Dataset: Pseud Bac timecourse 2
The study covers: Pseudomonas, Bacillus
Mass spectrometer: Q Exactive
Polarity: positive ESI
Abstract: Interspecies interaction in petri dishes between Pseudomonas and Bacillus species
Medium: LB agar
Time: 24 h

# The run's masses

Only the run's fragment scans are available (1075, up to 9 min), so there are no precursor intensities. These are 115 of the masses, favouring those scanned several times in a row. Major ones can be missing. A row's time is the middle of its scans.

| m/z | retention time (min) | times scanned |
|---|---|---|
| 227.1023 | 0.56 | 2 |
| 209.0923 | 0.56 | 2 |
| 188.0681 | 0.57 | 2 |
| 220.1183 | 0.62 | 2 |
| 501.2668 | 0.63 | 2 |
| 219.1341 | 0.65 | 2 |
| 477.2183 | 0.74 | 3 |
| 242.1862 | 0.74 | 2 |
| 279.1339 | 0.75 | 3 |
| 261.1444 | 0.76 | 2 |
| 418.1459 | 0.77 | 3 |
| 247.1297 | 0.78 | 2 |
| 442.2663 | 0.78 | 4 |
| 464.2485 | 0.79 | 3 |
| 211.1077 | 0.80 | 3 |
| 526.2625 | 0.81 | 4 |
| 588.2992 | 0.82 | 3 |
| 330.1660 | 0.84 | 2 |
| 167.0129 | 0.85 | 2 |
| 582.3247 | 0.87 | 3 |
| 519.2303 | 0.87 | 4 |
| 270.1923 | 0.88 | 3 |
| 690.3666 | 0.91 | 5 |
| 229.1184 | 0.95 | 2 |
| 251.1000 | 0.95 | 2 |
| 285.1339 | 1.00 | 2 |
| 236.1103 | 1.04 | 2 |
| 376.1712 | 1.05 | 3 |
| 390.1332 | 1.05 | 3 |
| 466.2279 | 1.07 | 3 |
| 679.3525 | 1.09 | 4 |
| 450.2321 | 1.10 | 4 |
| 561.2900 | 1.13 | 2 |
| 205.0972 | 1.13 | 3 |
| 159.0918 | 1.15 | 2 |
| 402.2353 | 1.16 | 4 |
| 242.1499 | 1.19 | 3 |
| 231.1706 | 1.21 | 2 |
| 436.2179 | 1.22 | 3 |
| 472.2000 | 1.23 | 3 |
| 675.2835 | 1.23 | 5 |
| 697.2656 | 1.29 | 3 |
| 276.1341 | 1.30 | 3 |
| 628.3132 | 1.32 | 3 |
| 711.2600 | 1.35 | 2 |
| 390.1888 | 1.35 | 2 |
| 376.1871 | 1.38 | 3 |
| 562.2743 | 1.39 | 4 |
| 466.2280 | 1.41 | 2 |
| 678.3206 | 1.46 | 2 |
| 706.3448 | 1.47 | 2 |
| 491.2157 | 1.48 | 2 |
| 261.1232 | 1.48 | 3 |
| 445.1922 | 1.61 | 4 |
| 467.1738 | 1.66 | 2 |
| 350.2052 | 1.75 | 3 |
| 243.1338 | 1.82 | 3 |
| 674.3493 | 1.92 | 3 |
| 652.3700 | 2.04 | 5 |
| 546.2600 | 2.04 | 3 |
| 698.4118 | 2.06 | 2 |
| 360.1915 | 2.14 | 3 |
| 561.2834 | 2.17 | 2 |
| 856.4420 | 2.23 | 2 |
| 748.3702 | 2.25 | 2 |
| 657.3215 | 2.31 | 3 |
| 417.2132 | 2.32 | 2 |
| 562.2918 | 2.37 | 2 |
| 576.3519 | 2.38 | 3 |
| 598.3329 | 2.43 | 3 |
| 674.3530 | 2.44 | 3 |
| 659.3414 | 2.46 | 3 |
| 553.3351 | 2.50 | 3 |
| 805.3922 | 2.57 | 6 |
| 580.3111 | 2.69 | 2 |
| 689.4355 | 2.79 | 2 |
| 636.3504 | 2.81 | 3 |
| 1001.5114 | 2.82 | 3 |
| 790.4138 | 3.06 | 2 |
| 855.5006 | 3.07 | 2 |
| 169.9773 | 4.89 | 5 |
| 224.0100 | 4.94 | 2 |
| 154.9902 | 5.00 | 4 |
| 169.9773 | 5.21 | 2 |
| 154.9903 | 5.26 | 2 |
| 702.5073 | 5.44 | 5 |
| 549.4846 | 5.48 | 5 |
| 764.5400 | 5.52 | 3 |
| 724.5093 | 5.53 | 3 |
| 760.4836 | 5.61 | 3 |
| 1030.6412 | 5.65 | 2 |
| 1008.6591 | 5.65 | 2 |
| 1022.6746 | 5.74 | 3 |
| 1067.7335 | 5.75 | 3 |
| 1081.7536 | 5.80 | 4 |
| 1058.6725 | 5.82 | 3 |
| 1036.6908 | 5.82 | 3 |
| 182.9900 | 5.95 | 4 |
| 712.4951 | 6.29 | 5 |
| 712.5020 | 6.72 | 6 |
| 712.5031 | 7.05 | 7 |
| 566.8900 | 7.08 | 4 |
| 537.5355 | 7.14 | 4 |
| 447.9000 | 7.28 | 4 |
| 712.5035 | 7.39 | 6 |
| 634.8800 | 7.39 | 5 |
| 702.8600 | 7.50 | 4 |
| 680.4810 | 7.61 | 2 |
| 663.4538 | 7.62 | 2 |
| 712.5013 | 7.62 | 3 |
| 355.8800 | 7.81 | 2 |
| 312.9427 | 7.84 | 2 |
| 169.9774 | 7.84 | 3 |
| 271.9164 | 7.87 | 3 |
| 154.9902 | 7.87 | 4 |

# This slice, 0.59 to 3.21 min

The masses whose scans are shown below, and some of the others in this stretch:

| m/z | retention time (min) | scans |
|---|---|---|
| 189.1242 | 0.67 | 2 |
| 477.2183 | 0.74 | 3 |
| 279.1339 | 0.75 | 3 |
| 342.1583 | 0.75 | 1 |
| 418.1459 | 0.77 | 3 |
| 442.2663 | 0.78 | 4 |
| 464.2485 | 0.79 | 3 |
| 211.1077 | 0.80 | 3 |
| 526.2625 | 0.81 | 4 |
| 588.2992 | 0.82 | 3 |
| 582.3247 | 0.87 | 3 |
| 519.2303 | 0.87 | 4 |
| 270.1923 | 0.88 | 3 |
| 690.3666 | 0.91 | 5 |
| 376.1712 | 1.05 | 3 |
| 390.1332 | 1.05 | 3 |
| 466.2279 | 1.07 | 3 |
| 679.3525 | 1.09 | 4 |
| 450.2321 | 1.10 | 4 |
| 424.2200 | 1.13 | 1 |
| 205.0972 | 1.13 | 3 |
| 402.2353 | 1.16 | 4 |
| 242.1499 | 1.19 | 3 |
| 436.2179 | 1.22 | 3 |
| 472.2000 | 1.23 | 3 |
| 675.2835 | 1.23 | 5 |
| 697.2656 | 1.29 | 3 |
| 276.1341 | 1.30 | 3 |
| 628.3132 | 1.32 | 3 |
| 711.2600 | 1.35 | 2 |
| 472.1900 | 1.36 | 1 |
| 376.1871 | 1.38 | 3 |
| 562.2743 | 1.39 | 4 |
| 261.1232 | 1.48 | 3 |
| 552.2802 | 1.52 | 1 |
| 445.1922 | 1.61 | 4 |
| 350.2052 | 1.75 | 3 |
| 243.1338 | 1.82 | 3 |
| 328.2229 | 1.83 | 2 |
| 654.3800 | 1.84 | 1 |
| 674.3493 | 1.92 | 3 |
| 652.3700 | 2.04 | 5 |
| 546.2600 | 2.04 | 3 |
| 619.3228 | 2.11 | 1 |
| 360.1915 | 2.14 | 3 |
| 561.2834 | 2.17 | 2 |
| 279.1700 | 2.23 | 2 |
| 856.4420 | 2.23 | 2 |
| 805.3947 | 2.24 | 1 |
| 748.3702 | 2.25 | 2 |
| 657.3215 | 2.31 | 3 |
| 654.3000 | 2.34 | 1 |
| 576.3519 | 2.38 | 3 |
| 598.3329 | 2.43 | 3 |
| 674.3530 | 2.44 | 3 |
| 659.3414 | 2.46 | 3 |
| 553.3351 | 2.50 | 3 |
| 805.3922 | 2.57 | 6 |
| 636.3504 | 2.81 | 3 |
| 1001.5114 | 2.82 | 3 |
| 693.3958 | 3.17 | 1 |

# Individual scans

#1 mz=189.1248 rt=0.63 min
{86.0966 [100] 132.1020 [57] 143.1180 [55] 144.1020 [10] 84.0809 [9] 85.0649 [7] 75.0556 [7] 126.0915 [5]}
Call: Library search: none. No confident formula. By mass alone: 144.1020 C7H14NO2+, 143.1180 C7H15N2O+, 132.1020 C6H14NO2+, 86.0966 C5H12N+, 85.0649 C5H9O+, 84.0809 C5H10N+, 75.0556 C2H7N2O+. Often a marker: 86.0966 (leucine or isoleucine immonium); isomers are possible.

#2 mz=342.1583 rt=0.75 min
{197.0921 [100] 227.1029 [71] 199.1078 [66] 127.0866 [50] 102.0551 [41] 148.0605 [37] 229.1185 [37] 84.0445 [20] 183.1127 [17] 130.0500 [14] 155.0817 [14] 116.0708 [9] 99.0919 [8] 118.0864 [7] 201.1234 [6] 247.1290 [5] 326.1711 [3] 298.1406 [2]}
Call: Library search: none. No confident formula. By mass alone: 155.0817 C7H11N2O2+, 130.0500 C5H8NO3+, 127.0866 C6H11N2O+, 118.0864 C5H12NO2+, 116.0708 C5H10NO2+, 102.0551 C4H8NO2+, 99.0919 C5H11N2+, 84.0445 C4H6NO+. Often a marker: 84.0445 (glutamate or glutamine fragment); isomers are possible.

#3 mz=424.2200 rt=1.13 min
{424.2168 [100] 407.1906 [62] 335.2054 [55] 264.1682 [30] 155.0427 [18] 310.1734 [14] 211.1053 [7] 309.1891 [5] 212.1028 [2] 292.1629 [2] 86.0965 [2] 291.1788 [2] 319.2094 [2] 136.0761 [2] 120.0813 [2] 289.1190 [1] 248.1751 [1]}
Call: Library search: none. No confident formula.

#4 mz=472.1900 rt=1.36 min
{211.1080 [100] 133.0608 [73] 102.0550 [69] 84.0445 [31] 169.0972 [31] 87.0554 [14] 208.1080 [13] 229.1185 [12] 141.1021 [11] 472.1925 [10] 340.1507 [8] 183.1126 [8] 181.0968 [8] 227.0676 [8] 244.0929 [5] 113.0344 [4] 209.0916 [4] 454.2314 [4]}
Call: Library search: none. Tentative formulas, best first: C24H30N3O5S+ 0.23. By mass alone: 169.0972 C8H13N2O2+, 102.0550 C4H8NO2+, 87.0554 C3H7N2O+, 84.0445 C4H6NO+. Often a marker: 84.0445 (glutamate or glutamine fragment); isomers are possible.

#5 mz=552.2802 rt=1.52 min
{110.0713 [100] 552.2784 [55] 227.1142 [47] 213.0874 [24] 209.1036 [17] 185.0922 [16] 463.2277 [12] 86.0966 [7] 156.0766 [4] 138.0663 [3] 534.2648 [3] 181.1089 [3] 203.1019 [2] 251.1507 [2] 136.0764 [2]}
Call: Best ion formula, uncertain: C24H38N7O8+. Confidence 0.82. Class: Polypeptides.
Peak formulas, by exact mass:
86.0966: C5H12N+
110.0713: C5H8N3+
185.0922: C8H13N2O3+
209.1036: C9H13N4O2+
227.1142: C9H15N4O3+
552.2784: C24H38N7O8+ precursor

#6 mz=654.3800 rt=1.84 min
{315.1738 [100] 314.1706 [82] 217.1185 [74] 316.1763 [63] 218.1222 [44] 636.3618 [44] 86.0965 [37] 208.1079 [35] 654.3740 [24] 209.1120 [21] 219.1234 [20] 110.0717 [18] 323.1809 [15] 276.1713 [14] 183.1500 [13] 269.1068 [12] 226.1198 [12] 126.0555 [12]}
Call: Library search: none. No confident formula. By mass alone: 126.0555 C6H8NO2+, 86.0965 C5H12N+. Often a marker: 86.0965 (leucine or isoleucine immonium); isomers are possible.

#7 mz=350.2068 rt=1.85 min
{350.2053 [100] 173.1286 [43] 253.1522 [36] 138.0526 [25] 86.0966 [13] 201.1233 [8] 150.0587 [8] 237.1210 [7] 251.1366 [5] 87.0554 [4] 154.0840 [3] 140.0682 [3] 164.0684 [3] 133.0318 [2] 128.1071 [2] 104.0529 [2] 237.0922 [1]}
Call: Likely formula C16H29N3O4 ([M+Na]+, ion C16H29N3NaO4+). Confidence 0.74.
Peak formulas, by exact mass:
86.0966: C5H12N+
87.0554: C3H7N2O+
138.0526: C5H9NNaO2+
140.0682: C5H11NNaO2+
154.0840: C6H13NNaO2+
164.0684: C7H11NNaO2+
173.1286: C8H17N2O2+
201.1233: C9H17N2O3+
237.1210: C10H18N2NaO3+
251.1366: C11H20N2NaO3+ (C5H9NO lost)
253.1522: C11H22N2NaO3+ (C5H7NO lost)
350.2053: C16H29N3NaO4+ precursor

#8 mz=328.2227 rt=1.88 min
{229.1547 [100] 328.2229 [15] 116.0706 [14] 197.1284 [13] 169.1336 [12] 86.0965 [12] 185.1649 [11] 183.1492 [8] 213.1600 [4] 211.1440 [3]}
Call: Appears at about the same time as scan 7, and the two masses fit one molecule, C16H29N3O4, as [M+Na]+ there and [M+H]+ here. So this ion is probably C16H30N3O4+.
Peak formulas, by exact mass:
86.0965: C5H12N+
116.0706: C5H10NO2+
169.1336: C9H17N2O+
183.1492: C10H19N2O+
185.1649: C10H21N2O+
197.1284: C10H17N2O2+
229.1547: C11H21N2O3+ (C5H9NO lost)
328.2229: C16H30N3O4+ precursor

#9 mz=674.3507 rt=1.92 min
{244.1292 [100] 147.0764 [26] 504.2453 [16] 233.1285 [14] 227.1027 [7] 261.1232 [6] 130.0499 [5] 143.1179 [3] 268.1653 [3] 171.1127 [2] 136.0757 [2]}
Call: Likely formula C30H49N7O9 ([M+Na]+, ion C30H49N7NaO9+). Another ion of the same compound would help confirm this. Confidence 0.79.
Peak formulas, by exact mass:
130.0499: C5H8NO3+
147.0764: C5H11N2O3+
233.1285: C13H17N2O2+
261.1232: C14H17N2O3+

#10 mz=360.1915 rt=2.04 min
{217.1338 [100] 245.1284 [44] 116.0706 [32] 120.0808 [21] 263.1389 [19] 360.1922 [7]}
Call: Likely Pro-Phe-Pro, O=C(NC(Cc1ccccc1)C(=O)N1CCCC1C(=O)O)C1CCCN1 or a close isomer (C19H25N3O4, [M+H]+). Confidence 0.74. Class: Polypeptides.
Peak formulas, by exact mass:
116.0706: C5H10NO2+
120.0808: C8H10N+
217.1338: C13H17N2O+
245.1284: C14H17N2O2+
263.1389: C14H19N2O3+ (C5H7NO lost)
360.1922: C19H26N3O4+ precursor

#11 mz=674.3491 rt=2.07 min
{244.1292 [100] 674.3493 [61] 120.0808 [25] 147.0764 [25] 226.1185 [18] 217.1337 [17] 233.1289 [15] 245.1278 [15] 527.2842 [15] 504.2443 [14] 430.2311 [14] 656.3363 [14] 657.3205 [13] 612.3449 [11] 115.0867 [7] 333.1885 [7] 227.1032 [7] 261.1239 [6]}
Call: [M+H]+ of C32H47N7O9; a weak lead is CC(N)C(=O)NC(C(=O)N1CCCC1C(=O)NC(Cc1ccc(O)cc1)C(=O)N1CCCC1C(=O)NC(CCC(N)=O)C(=O)O)C(C)C or something close to it. Confidence 0.50.
Peak formulas, by exact mass:
115.0867: C5H11N2O+
120.0808: C8H10N+
147.0764: C5H11N2O3+
217.1337: C13H17N2O+
226.1185: C10H16N3O3+
233.1289: C13H17N2O2+
244.1292: C10H18N3O4+
245.1278: C14H17N2O2+
261.1239: C14H17N2O3+
333.1885: C12H25N6O5+
504.2443: C24H34N5O7+
674.3493: C32H48N7O9+ precursor

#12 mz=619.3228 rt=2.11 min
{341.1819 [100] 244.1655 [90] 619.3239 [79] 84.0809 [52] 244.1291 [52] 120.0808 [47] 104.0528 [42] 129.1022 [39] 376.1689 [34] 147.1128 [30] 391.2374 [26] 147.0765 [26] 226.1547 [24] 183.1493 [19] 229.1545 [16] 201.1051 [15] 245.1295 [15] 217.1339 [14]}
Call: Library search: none. No confident formula. By mass alone: 147.1128 C6H15N2O2+, 147.0765 C5H11N2O3+, 129.1022 C6H13N2O+, 120.0808 C8H10N+, 84.0809 C5H10N+. Often a marker: 120.0808 (phenylalanine immonium), 84.0809 (lysine or pipecolate immonium); isomers are possible.

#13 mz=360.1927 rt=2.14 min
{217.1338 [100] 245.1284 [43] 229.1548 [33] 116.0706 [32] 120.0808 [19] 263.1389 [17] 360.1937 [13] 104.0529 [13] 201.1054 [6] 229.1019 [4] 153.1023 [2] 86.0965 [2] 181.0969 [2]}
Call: Likely Pro-Phe-Pro, O=C(NC(Cc1ccccc1)C(=O)N1CCCC1C(=O)O)C1CCCN1 or a close isomer (C19H25N3O4, [M+H]+). Confidence 0.75. Class: Polypeptides.
Peak formulas, by exact mass:
116.0706: C5H10NO2+
120.0808: C8H10N+
217.1338: C13H17N2O+
229.1548: C11H21N2O3+
245.1284: C14H17N2O2+
263.1389: C14H19N2O3+ (C5H7NO lost)
360.1937: C19H26N3O4+ precursor

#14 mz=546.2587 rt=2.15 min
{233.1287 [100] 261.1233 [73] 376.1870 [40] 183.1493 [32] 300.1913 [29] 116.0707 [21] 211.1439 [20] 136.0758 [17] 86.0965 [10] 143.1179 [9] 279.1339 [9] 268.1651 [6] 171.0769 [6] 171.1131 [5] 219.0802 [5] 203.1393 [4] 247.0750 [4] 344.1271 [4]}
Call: Likely formula C23H39N5O8S ([M+H]+, ion C23H40N5O8S+). A better scan would help confirm this. Confidence 0.84.
Peak formulas, by exact mass:
86.0965: C5H12N+
116.0707: C5H10NO2+
136.0758: C8H10NO+
143.1179: C7H15N2O+
171.0769: C7H11N2O3+
171.1131: C8H15N2O2+
183.1493: C10H19N2O+
211.1439: C11H19N2O2+
233.1287: C13H17N2O2+
261.1233: C14H17N2O3+
268.1651: C13H22N3O3+
279.1339: C14H19N2O4+
300.1913: C14H26N3O4+
Chance of each structure for C23H39N5O8S [M+H]+:
0.09 CSCCC(NC(=O)C1CCCN1C(=O)C(N)CCC(=O)O)C(=O)NC(CC(C)C)C(=O)NCC(=O)O (in silico)
0.03 CCC(C)C(NC(=O)C(CCSC)NC(=O)C1CCCN1C(=O)C(N)CCC(=O)O)C(=O)NCC(=O)O (in silico)
0.88 other

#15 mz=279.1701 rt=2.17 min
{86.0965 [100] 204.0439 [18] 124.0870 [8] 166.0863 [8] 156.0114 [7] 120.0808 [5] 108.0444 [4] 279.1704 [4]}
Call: Likely formula C15H22N2O3 ([M+H]+, ion C15H23N2O3+). Confidence 0.99. Class: Carboxylic acids and derivatives.
Peak formulas, by exact mass:
86.0965: C5H12N+
108.0444: C6H6NO+
120.0808: C8H10N+
166.0863: C9H12NO2+
279.1704: C15H23N2O3+ precursor
Chance of each structure for C15H22N2O3 [M+H]+:
0.16 H-Ile-Phe, CCC(C)C(N)C(=O)NC(Cc1ccccc1)C(=O)O
0.12 H-Leu-Phe-OH, CC(C)CC(N)C(=O)NC(Cc1ccccc1)C(=O)O
0.72 other

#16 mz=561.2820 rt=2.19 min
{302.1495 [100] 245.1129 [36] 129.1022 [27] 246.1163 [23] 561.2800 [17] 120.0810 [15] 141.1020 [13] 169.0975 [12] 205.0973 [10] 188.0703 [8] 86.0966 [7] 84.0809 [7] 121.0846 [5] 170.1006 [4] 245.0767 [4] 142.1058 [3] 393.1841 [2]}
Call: Best ion formula, uncertain: C27H41N6O5S+. A better scan would help confirm this. Confidence 0.87.
Peak formulas, by exact mass:
84.0809: C5H10N+
86.0966: C5H12N+
120.0810: C8H10N+
129.1022: C6H13N2O+
141.1020: C7H13N2O+
169.0975: C8H13N2O2+
188.0703: C11H10NO2+
205.0973: C11H13N2O2+
245.1129: C10H17N2O5+
246.1163: C11H20NO3S+
561.2800: C27H41N6O5S+ precursor

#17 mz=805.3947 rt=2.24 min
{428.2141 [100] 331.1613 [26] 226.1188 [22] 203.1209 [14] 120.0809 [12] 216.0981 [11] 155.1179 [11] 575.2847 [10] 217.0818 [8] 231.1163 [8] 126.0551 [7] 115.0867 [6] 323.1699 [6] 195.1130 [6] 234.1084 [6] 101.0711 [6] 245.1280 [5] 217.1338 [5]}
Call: Likely formula C37H56N8O10S ([M+H]+, ion C37H57N8O10S+). A better scan would help confirm this. Confidence 0.80.
Peak formulas, by exact mass:
101.0711: C4H9N2O+
115.0867: C5H11N2O+
120.0809: C8H10N+
126.0551: C6H8NO2+
155.1179: C8H15N2O+
203.1209: C9H19N2OS+
216.0981: C8H14N3O4+
217.1338: C13H17N2O+
226.1188: C10H16N3O3+
234.1084: C8H16N3O5+

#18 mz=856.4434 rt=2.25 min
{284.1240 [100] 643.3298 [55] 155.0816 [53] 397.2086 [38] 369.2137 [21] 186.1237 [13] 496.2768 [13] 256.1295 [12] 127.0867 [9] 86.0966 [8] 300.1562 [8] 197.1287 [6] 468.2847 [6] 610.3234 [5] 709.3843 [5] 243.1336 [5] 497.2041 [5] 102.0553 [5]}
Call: Likely formula C37H61N9O14 ([M+H]+, ion C37H62N9O14+). Confidence 0.81. Class: Carboxylic acids and derivatives.
Peak formulas, by exact mass:
86.0966: C5H12N+
102.0553: C4H8NO2+
127.0867: C6H11N2O+
155.0816: C7H11N2O2+
186.1237: C8H16N3O2+
197.1287: C10H17N2O2+
243.1336: C11H19N2O4+
284.1240: C12H18N3O5+
709.3843: C31H57N4O14+

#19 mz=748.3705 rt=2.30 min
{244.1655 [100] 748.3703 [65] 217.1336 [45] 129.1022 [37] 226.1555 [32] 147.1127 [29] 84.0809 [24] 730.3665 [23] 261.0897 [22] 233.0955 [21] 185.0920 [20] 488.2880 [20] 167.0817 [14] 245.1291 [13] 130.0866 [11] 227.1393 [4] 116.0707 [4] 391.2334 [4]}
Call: Likely CSCCC(NC(=O)C(N)CCC(=O)O)C(=O)N1CCCC1C(=O)NC(Cc1ccccc1)C(=O)N1CCCC1C(=O)NC(CCCCN)C(=O)O or a close isomer (C35H53N7O9S, [M+H]+). Confidence 0.78. Class: Polypeptides.
Peak formulas, by exact mass:
84.0809: C5H10N+
129.1022: C6H13N2O+
130.0866: C6H12NO2+
147.1127: C6H15N2O2+
167.0817: C8H11N2O2+
185.0920: C8H13N2O3+
217.1336: C13H17N2O+
226.1555: C11H20N3O2+
227.1393: C11H19N2O3+
244.1655: C11H22N3O3+
245.1291: C14H17N2O2+
748.3703: C35H54N7O9S+ precursor

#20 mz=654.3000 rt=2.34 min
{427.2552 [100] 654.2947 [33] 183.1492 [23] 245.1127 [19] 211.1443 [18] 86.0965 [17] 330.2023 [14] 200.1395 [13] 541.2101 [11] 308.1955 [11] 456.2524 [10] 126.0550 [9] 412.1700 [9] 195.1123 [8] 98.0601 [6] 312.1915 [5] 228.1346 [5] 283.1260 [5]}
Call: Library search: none. No confident formula. By mass alone: 126.0550 C6H8NO2+, 98.0601 C5H8NO+, 86.0965 C5H12N+. Often a marker: 86.0965 (leucine or isoleucine immonium); isomers are possible.

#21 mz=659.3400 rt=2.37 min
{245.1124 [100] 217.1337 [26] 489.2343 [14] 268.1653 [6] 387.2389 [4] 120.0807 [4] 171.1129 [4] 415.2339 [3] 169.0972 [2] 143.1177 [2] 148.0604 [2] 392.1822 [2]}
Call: Likely CC(NC(=O)C(N)C(C)C)C(=O)N1CCCC1C(=O)NC(Cc1ccccc1)C(=O)N1CCCC1C(=O)NC(CCC(=O)O)C(=O)O or a close isomer (C32H46N6O9, [M+H]+). Confidence 0.79. Class: Carboxylic acids and derivatives.
Peak formulas, by exact mass:
217.1337: C13H17N2O+
245.1124: C10H17N2O5+
268.1653: C13H22N3O3+
489.2343: C24H33N4O7+

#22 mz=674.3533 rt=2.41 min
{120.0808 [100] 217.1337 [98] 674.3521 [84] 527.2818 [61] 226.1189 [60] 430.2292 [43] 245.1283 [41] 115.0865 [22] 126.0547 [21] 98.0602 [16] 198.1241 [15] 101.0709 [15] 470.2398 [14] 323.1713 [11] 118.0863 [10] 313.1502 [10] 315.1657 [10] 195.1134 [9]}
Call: Likely CC(C)C(NC(=O)C(CO)NC(=O)C(CCC(N)=O)NC(=O)C1CCCN1C(=O)C1CCCN1C(=O)C(N)Cc1ccccc1)C(=O)O or a close isomer (C32H47N7O9, [M+H]+). Confidence 0.75. Class: Polypeptides.
Peak formulas, by exact mass:
98.0602: C5H8NO+
101.0709: C4H9N2O+
115.0865: C5H11N2O+
118.0863: C5H12NO2+
120.0808: C8H10N+
126.0547: C6H8NO2+
195.1134: C10H15N2O2+
198.1241: C9H16N3O2+
217.1337: C13H17N2O+
226.1189: C10H16N3O3+
245.1283: C14H17N2O2+
430.2292: C18H32N5O7+
527.2818: C23H39N6O8+
674.3521: C32H48N7O9+ precursor

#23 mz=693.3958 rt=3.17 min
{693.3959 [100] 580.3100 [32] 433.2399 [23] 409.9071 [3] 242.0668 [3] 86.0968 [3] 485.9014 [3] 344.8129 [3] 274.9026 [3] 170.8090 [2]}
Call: Likely formula C35H54N6O7 ([M+Na]+, ion C35H54N6NaO7+). Confidence 0.90. Class: Polypeptides. A better scan would help confirm this.
Peak formulas, by exact mass:
86.0968: C5H12N+
580.3100: C29H43N5NaO6+
693.3959: C35H54N6NaO7+ precursor
Chance of each structure for C35H54N6O7 [M+Na]+:
0.36 CC(C)CC(NC(=O)C(Cc1ccccc1)NC(=O)C1CCCN1C(=O)C1CCCN1C(=O)C(NC(=O)C(N)C(C)C)C(C)C)C(=O)O
0.04 CCC(C)C(NC(=O)C(Cc1ccccc1)NC(=O)C1CCCN1C(=O)C1CCCN1C(=O)C(NC(=O)C(N)C(C)C)C(C)C)C(=O)O (in silico)
0.60 other

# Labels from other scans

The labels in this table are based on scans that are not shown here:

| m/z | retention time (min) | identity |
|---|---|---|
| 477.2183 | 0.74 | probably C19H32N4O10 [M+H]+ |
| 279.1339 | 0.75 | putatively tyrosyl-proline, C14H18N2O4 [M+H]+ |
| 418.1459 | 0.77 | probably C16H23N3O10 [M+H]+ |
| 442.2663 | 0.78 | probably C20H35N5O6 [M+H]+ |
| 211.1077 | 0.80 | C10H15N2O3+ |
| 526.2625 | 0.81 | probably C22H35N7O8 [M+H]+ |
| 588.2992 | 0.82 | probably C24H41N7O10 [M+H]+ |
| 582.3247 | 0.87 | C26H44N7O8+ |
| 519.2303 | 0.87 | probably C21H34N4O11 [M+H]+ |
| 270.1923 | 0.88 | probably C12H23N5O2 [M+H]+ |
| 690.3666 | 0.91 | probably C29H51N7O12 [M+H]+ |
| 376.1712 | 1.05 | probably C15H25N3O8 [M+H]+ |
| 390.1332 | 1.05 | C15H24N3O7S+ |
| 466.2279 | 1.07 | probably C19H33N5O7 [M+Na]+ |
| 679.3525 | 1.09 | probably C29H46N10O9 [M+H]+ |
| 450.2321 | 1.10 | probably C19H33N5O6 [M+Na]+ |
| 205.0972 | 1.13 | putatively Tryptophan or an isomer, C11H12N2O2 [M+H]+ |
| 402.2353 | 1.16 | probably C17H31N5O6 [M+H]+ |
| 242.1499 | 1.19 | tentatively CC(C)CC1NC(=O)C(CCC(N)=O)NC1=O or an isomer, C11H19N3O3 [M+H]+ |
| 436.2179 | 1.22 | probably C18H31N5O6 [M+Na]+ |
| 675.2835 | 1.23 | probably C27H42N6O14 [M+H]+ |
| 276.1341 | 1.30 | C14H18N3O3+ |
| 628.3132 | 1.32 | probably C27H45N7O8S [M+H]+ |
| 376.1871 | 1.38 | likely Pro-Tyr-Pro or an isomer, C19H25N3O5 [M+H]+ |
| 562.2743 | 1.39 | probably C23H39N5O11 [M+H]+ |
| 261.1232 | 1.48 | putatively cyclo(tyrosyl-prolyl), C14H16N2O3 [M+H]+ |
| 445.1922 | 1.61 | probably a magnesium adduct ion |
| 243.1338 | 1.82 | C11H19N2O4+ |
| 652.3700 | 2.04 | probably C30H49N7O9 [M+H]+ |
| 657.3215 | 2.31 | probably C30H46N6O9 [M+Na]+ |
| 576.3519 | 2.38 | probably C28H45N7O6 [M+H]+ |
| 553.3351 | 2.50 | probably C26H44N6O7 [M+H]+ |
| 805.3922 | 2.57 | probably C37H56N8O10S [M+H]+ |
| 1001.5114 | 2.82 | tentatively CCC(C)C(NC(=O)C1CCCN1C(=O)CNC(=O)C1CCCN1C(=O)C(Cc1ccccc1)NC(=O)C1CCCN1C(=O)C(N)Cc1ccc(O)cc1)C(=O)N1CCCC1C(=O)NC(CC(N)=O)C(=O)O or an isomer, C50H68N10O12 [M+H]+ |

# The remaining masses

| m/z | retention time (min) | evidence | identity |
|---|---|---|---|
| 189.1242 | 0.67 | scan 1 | unknown |
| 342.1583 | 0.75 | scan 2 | unknown |
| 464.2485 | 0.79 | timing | probably [M+Na]+ of the molecule that gives 442.2663 (C20H35N5O6) |
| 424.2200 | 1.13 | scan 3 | unknown |
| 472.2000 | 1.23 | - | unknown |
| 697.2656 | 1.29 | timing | probably [M+Na]+ of the molecule that gives 675.2835 (C27H42N6O14) |
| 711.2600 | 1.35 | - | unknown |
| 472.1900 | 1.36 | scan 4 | unknown |
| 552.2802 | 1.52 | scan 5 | tentatively C24H38N7O8+ |
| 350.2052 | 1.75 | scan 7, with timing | probably [M+Na]+ of the molecule that gives 328.2229 (C16H29N3O4) |
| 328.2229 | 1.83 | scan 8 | probably C16H29N3O4 [M+H]+ |
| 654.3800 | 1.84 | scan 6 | unknown |
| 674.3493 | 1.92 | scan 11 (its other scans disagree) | tentatively CC(N)C(=O)NC(C(=O)N1CCCC1C(=O)NC(Cc1ccc(O)cc1)C(=O)N1CCCC1C(=O)NC(CCC(N)=O)C(=O)O)C(C)C or an isomer, C32H47N7O9 [M+H]+ |
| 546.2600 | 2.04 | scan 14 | probably C23H39N5O8S [M+H]+ |
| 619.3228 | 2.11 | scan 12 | unknown |
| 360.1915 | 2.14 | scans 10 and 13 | likely Pro-Phe-Pro or an isomer, C19H25N3O4 [M+H]+ |
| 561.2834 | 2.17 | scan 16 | tentatively C27H41N6O5S+ |
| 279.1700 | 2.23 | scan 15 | probably C15H22N2O3 [M+H]+ |
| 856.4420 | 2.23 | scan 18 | probably C37H61N9O14 [M+H]+ |
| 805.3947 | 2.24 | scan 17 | probably C37H56N8O10S [M+H]+ |
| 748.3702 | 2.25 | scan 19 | likely CSCCC(NC(=O)C(N)CCC(=O)O)C(=O)N1CCCC1C(=O)NC(Cc1ccccc1)C(=O)N1CCCC1C(=O)NC(CCCCN)C(=O)O or an isomer, C35H53N7O9S [M+H]+ |
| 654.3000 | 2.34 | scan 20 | unknown |
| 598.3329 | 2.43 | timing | probably [M+Na]+ of the molecule that gives 576.3519 (C28H45N7O6) |
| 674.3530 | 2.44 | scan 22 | likely CC(C)C(NC(=O)C(CO)NC(=O)C(CCC(N)=O)NC(=O)C1CCCN1C(=O)C1CCCN1C(=O)C(N)Cc1ccccc1)C(=O)O or an isomer, C32H47N7O9 [M+H]+ |
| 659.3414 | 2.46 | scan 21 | likely CC(NC(=O)C(N)C(C)C)C(=O)N1CCCC1C(=O)NC(Cc1ccccc1)C(=O)N1CCCC1C(=O)NC(CCC(=O)O)C(=O)O or an isomer, C32H46N6O9 [M+H]+ |
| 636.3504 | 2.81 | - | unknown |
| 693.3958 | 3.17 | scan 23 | probably C35H54N6O7 [M+Na]+ |

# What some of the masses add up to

- At 0.78 min, 2 masses probably come from one molecule, C20H35N5O6: 442.2663 [M+H]+ and 464.2485 [M+Na]+.
- At 1.23 min, 2 masses probably come from one molecule, C27H42N6O14: 675.2835 [M+H]+ and 697.2656 [M+Na]+.
- At 1.83 min, 2 masses probably come from one molecule, C16H29N3O4: 328.2229 [M+H]+ and 350.2052 [M+Na]+.
- At 2.38 min, 2 masses probably come from one molecule, C28H45N7O6: 576.3519 [M+H]+ and 598.3329 [M+Na]+.